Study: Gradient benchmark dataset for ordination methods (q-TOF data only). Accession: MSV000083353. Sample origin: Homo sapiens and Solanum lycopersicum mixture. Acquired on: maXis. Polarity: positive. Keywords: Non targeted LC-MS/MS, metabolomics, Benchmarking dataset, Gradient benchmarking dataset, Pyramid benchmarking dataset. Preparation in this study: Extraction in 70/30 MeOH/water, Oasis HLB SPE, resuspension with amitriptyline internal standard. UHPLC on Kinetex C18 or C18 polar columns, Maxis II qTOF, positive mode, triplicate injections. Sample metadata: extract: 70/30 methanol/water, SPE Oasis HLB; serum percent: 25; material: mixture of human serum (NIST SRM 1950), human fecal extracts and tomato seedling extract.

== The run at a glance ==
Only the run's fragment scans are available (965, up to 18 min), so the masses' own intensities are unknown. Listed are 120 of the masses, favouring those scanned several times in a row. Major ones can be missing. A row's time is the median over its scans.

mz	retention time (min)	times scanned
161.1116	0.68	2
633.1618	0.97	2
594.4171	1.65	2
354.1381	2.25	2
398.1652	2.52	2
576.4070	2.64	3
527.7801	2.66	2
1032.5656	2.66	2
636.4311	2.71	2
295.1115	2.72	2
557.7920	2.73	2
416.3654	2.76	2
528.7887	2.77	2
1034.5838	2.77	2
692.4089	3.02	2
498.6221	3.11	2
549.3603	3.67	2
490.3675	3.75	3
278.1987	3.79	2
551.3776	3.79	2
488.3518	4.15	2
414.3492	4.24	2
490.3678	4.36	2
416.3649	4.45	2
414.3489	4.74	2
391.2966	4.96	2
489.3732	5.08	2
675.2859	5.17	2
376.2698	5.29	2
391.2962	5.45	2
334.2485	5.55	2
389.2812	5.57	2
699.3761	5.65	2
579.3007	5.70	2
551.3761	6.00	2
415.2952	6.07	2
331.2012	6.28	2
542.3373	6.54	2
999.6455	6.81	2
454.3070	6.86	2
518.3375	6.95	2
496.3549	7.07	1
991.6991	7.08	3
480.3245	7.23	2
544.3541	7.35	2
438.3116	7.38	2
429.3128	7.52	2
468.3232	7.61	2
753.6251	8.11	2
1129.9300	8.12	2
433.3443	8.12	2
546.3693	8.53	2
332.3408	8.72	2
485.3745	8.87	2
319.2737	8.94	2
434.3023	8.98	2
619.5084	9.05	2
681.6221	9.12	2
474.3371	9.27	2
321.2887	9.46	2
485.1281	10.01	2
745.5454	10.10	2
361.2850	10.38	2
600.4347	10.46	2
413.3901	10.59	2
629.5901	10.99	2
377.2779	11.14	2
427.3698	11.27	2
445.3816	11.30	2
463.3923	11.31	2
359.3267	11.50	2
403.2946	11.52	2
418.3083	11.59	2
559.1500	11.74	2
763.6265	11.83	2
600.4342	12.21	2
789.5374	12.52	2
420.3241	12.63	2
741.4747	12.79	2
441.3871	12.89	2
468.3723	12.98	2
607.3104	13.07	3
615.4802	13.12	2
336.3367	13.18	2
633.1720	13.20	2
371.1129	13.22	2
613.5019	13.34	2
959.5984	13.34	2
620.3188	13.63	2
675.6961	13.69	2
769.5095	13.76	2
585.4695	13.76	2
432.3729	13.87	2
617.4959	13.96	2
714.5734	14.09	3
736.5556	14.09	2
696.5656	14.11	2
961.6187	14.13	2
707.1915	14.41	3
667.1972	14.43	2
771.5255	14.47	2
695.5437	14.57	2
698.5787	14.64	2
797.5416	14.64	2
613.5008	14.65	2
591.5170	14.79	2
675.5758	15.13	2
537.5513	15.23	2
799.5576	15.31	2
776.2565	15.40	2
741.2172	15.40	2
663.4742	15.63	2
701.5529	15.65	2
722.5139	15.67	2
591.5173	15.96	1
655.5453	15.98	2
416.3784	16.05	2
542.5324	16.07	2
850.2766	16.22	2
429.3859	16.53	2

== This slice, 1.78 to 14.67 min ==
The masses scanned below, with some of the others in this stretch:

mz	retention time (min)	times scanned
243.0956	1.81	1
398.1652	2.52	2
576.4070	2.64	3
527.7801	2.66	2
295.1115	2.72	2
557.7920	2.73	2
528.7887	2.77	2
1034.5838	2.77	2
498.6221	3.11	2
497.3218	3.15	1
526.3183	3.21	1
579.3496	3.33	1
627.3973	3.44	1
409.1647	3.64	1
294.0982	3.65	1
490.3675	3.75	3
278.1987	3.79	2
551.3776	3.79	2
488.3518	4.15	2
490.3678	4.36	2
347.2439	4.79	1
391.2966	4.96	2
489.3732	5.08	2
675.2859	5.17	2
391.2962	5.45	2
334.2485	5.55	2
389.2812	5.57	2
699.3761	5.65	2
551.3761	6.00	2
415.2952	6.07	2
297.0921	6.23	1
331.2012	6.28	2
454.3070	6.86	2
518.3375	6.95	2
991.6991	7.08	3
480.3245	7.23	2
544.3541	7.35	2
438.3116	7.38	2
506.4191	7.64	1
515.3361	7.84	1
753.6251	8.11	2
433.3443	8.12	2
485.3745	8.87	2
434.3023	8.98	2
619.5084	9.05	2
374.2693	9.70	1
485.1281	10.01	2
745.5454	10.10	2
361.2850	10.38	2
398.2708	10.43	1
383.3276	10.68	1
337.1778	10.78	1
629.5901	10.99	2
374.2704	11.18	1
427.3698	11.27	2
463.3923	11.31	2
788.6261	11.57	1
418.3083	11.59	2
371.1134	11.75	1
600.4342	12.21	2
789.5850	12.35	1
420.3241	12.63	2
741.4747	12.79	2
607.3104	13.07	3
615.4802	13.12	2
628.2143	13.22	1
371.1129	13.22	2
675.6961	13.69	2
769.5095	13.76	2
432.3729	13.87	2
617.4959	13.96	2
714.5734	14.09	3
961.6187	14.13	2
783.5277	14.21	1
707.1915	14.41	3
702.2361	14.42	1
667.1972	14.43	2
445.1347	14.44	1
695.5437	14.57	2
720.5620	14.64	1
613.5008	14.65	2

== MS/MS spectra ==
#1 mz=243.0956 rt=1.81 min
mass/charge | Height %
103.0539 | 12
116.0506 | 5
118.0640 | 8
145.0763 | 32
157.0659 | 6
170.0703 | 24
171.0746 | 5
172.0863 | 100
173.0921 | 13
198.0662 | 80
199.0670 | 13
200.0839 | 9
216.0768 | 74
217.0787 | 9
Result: C11H11N6O+; most likely C11H10N6O as [M+H]+. No structure assigned.
Fragment ions: m/z 116.0506 C8H6N+ | m/z 118.0640 C8H8N+ | m/z 145.0763 C9H9N2+ | m/z 170.0703 C10H8N3+ | m/z 172.0863 C10H10N3+

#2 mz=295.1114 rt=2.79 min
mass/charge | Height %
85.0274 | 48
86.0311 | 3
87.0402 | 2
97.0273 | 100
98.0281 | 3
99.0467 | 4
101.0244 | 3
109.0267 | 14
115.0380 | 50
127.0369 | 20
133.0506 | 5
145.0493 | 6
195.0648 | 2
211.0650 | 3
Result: Ion formula probably C10H19N2O8+.
Fragment ions: m/z 85.0274 C4H5O2+ | m/z 97.0273 C5H5O2+ | m/z 109.0267 C6H5O2+ | m/z 115.0380 C5H7O3+ | m/z 133.0506 C5H9O4+ | m/z 145.0493 C6H9O4+
Structure candidates for C10H15NO8 [M+NH4]+, most likely first: O=C1CCC(=O)N1OC1OC(CO)C(O)C(O)C1O 0.40 | N#CC(CC(=O)O)OC1OC(CO)C(O)C(O)C1O (in silico) 0.05 | other 0.55

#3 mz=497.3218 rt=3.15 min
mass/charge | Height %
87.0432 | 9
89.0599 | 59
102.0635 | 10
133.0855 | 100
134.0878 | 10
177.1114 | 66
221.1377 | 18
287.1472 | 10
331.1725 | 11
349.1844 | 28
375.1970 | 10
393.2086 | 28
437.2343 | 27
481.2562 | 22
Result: Ion formula probably C29H46NaO5+. This ion alone may not settle the call.
Fragment ions: m/z 87.0432 C4H7O2+

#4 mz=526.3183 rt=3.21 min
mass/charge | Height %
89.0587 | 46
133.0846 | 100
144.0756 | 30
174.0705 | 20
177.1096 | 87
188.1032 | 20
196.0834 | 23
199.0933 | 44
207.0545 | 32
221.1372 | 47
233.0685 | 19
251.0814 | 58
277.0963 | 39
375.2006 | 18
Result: C29H45NNaO6+; most likely C29H45NO6 as [M+Na]+. No structure assigned. Class: Steroids and steroid derivatives. This ion alone may not settle the call.
Fragment ions: m/z 188.1032 C10H15NNaO+ | m/z 196.0834 C6H14NO6+ | m/z 199.0933 C8H16NaO4+

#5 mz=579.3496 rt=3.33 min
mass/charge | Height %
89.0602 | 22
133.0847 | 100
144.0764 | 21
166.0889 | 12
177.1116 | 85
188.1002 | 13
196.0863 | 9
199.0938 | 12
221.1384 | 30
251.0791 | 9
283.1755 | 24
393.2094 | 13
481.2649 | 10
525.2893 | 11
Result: Ion formula probably C33H47N4O5+. This scan alone may not settle the call.
Fragment ions: m/z 144.0764 C5H10N3O2+ | m/z 196.0863 C12H10N3+ | m/z 283.1755 C13H23N4O3+

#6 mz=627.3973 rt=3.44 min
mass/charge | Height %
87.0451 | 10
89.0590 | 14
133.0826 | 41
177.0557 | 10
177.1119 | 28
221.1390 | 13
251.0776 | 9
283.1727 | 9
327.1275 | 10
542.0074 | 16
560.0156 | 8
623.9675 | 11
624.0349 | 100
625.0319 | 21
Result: C30H59O13+; most likely C30H58O13 as [M+H]+. No structure assigned. Much of the strong signal is not assigned to this ion.

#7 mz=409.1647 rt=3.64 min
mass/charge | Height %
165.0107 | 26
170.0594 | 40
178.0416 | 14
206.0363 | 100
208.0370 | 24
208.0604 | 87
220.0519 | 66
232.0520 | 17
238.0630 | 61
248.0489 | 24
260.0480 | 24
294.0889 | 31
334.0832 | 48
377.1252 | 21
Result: Reads as metal adduct ion.

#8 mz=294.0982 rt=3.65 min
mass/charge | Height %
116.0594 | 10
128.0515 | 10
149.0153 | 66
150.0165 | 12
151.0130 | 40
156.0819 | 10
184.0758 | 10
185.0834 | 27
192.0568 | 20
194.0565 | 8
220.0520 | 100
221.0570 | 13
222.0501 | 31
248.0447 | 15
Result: Ion formula probably C14H17ClN3O2+.
Fragment ions: m/z 149.0153 C9H6Cl+ | m/z 156.0819 C11H10N+ | m/z 184.0758 C12H10NO+ | m/z 185.0834 C9H14ClN2+ | m/z 192.0568 C11H11ClN+ | m/z 220.0520 C12H11ClNO+ | m/z 248.0447 C13H11ClNO2+

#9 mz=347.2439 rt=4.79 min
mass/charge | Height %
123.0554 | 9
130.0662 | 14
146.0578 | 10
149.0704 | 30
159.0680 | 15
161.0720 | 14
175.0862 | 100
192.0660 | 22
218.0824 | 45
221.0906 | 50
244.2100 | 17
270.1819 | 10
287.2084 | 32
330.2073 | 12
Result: Likely calcium adduct ion: CaC15H37N3O3+.

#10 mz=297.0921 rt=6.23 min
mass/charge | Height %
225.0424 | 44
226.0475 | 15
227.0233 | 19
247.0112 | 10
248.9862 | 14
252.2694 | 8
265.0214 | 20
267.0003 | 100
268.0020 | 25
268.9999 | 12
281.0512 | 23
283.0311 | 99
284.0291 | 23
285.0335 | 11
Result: Reads as siloxane background ion.

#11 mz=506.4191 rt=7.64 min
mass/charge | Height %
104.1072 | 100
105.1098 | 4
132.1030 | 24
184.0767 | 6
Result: Ion formula probably C31H56NO4+. This ion alone may not settle the call.
Fragment ions: m/z 104.1072 C5H14NO+ | m/z 132.1030 C6H14NO2+ | m/z 184.0767 C12H10NO+

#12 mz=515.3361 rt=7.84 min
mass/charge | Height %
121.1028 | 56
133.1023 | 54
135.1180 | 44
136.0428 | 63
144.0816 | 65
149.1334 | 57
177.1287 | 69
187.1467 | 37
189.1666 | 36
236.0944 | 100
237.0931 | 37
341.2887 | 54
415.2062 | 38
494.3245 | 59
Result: Ion formula C29H48NaO6+; adduct and structure open. This scan alone may not settle the call.

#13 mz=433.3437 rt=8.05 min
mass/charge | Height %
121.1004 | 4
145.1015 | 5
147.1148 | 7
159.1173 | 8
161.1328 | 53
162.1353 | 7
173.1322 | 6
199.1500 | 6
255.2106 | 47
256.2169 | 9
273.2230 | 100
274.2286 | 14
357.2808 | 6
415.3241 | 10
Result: Ion formula probably C29H46NaO+. This ion alone may not settle the call.
Fragment ions: m/z 145.1015 C11H13+ | m/z 159.1173 C12H15+ | m/z 161.1328 C12H17+ | m/z 173.1322 C13H17+ | m/z 199.1500 C15H19+ | m/z 273.2230 C19H29O+

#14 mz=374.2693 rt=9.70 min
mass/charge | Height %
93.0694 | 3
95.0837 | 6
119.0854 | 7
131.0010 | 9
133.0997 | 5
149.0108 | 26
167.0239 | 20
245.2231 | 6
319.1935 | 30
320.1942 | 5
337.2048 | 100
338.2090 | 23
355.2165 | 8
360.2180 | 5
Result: Ion formula probably C23H36NO3+. This ion alone may not settle the call. Much of the strong signal is not assigned to this ion.

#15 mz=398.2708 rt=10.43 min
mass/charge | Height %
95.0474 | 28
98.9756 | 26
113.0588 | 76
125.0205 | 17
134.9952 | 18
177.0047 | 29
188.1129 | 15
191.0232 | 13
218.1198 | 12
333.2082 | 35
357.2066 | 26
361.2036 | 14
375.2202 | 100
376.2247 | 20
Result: Ion formula probably C23H37NNaO3+. This ion alone may not settle the call. Much of the strong signal is not assigned to this ion.

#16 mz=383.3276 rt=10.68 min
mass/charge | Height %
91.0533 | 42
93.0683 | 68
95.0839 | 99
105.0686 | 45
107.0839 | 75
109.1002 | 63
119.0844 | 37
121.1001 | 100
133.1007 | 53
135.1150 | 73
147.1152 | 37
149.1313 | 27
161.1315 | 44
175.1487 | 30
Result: Ion formula C27H43O+; adduct and structure open. Class: Steroids and steroid derivatives. This scan alone may not settle the call.
Fragment ions: m/z 91.0533 C7H7+ | m/z 93.0683 C7H9+ | m/z 95.0839 C7H11+ | m/z 105.0686 C8H9+ | m/z 107.0839 C8H11+ | m/z 109.1002 C8H13+ | m/z 119.0844 C9H11+ | m/z 121.1001 C9H13+ | m/z 133.1007 C10H13+ | m/z 135.1150 C10H15+ | m/z 147.1152 C11H15+ | m/z 149.1313 C11H17+ | m/z 161.1315 C12H17+ | m/z 175.1487 C13H19+

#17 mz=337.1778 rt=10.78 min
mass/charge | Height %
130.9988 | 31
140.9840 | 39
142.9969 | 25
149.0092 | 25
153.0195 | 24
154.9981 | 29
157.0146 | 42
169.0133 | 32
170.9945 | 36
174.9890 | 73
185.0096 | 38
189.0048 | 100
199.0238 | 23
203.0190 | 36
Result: Reads as metal adduct ion. This scan alone may not settle the call.

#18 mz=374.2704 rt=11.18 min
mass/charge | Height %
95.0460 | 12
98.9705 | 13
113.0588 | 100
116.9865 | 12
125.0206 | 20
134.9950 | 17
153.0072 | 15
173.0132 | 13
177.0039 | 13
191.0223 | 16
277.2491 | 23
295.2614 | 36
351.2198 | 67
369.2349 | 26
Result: Ion formula C23H36NO3+; adduct and structure open. This ion alone may not settle the call. Much of the strong signal is not assigned to this ion.

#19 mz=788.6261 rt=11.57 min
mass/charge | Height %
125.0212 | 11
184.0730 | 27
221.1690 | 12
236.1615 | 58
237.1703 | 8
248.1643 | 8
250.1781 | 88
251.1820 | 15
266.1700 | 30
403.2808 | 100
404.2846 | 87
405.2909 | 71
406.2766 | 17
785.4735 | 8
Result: Probably PC 36:1, C44H86NO8P, as [M+H]+.
Fragment ions: m/z 184.0730 C5H15NO4P+ | m/z 237.1703 C11H25O5+ | m/z 248.1643 C15H22NO2+ | m/z 250.1781 C15H24NO2+ | m/z 403.2808 C25H39O4+

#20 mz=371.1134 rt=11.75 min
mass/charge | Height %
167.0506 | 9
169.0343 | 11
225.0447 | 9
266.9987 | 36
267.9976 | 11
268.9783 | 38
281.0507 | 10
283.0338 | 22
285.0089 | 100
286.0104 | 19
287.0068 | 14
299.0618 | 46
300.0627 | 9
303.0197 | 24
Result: Reads as siloxane background ion.

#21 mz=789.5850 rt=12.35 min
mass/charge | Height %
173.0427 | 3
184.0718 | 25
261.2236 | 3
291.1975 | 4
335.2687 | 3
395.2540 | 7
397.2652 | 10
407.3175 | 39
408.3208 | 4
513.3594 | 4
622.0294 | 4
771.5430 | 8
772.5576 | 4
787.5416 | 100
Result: Ion formula probably C46H82N2O6P+.

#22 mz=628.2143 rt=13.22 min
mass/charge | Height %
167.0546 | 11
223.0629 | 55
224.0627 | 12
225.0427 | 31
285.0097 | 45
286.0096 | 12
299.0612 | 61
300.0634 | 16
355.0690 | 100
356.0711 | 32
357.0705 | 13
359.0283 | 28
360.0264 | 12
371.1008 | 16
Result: Reads as siloxane background ion.

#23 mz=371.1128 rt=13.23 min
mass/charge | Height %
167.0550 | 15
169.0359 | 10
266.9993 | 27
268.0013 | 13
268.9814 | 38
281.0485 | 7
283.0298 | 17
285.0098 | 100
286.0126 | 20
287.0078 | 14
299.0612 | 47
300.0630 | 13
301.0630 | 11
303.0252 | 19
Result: Reads as siloxane background ion.

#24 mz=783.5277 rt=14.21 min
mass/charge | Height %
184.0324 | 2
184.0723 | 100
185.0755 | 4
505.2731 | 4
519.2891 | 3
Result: A weak lead: PC 34:6;O, C42H72NO9P, [M+NH4]+. This scan alone may not settle the call.
Fragment ions: m/z 184.0723 C5H15NO4P+

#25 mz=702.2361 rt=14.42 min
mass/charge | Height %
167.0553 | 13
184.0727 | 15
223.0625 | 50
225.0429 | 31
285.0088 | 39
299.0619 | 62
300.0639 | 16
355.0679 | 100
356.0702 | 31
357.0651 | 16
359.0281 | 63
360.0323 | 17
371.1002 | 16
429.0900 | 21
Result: Reads as siloxane background ion.

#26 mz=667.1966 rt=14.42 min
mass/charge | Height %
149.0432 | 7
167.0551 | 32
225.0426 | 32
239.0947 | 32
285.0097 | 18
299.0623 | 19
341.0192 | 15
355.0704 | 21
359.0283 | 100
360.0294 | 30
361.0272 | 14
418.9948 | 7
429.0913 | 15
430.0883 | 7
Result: Reads as siloxane background ion.

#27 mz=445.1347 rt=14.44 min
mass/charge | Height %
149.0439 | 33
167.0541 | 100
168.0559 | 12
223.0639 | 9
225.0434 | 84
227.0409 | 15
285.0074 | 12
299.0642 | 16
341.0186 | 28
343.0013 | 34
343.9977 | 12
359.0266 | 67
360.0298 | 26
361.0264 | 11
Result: Reads as siloxane background ion.

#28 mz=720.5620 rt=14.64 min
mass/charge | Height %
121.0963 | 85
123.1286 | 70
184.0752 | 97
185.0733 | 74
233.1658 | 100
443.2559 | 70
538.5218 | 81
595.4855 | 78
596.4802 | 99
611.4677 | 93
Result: A weak lead: PC 31:0, C39H78NO8P, [M+H]+. This scan alone may not settle the call.
Fragment ions: m/z 538.5218 C34H68NO3+ | m/z 595.4855 C36H68O4P+ | m/z 611.4677 C32H68O8P+

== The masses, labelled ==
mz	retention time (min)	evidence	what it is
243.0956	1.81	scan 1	probably C11H10N6O [M+H]+
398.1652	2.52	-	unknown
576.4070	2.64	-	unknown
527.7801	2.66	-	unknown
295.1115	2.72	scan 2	tentatively C10H19N2O8+
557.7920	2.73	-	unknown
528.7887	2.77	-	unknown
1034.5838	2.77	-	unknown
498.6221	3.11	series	likely a PEG-type polymer or detergent, one of a series with steps of C2H4O
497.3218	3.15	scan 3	tentatively C29H46NaO5+
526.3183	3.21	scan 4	probably C29H45NO6 [M+Na]+
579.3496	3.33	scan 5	tentatively C33H47N4O5+
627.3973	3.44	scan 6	probably C30H58O13 [M+H]+ (the spectrum may be mixed)
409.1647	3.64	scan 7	probably a metal adduct ion
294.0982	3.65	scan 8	tentatively C14H17ClN3O2+
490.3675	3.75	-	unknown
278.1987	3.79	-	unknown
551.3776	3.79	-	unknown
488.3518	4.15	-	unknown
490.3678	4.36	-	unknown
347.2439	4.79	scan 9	probably a calcium adduct ion
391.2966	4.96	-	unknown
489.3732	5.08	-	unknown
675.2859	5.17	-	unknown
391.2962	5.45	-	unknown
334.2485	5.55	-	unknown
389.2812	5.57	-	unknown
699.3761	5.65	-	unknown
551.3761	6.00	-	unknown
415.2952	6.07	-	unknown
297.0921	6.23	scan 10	probably a siloxane background ion
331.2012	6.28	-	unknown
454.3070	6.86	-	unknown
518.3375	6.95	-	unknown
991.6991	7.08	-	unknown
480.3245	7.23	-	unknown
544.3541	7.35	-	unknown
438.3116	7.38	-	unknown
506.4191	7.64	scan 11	tentatively C31H56NO4+
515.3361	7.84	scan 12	probably C29H48NaO6+
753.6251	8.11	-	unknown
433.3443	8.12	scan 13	tentatively C29H46NaO+
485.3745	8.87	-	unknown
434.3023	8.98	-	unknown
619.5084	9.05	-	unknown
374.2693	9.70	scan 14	tentatively C23H36NO3+ (the spectrum may be mixed)
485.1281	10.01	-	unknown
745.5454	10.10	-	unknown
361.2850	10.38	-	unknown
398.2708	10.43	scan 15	tentatively C23H37NNaO3+ (the spectrum may be mixed)
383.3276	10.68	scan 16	probably C27H43O+
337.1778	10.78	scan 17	probably a metal adduct ion
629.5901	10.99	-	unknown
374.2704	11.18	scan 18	probably C23H36NO3+ (the spectrum may be mixed)
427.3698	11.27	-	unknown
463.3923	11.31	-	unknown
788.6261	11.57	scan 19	likely PC 36:1, C44H86NO8P [M+H]+
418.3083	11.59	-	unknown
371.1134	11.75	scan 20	probably a siloxane background ion
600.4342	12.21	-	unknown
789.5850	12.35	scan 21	tentatively C46H82N2O6P+
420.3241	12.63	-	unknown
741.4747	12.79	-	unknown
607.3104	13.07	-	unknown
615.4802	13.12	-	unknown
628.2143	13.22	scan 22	probably a siloxane background ion
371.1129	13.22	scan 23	probably a siloxane background ion
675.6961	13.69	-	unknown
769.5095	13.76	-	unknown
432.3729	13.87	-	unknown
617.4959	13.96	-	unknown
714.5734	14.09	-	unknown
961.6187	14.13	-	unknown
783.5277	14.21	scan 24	tentatively PC 34:6;O, C42H72NO9P [M+NH4]+
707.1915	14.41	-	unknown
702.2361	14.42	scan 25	probably a siloxane background ion
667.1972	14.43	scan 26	probably a siloxane background ion
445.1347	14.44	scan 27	probably a siloxane background ion
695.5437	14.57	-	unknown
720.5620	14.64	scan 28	tentatively PC 31:0, C39H78NO8P [M+H]+
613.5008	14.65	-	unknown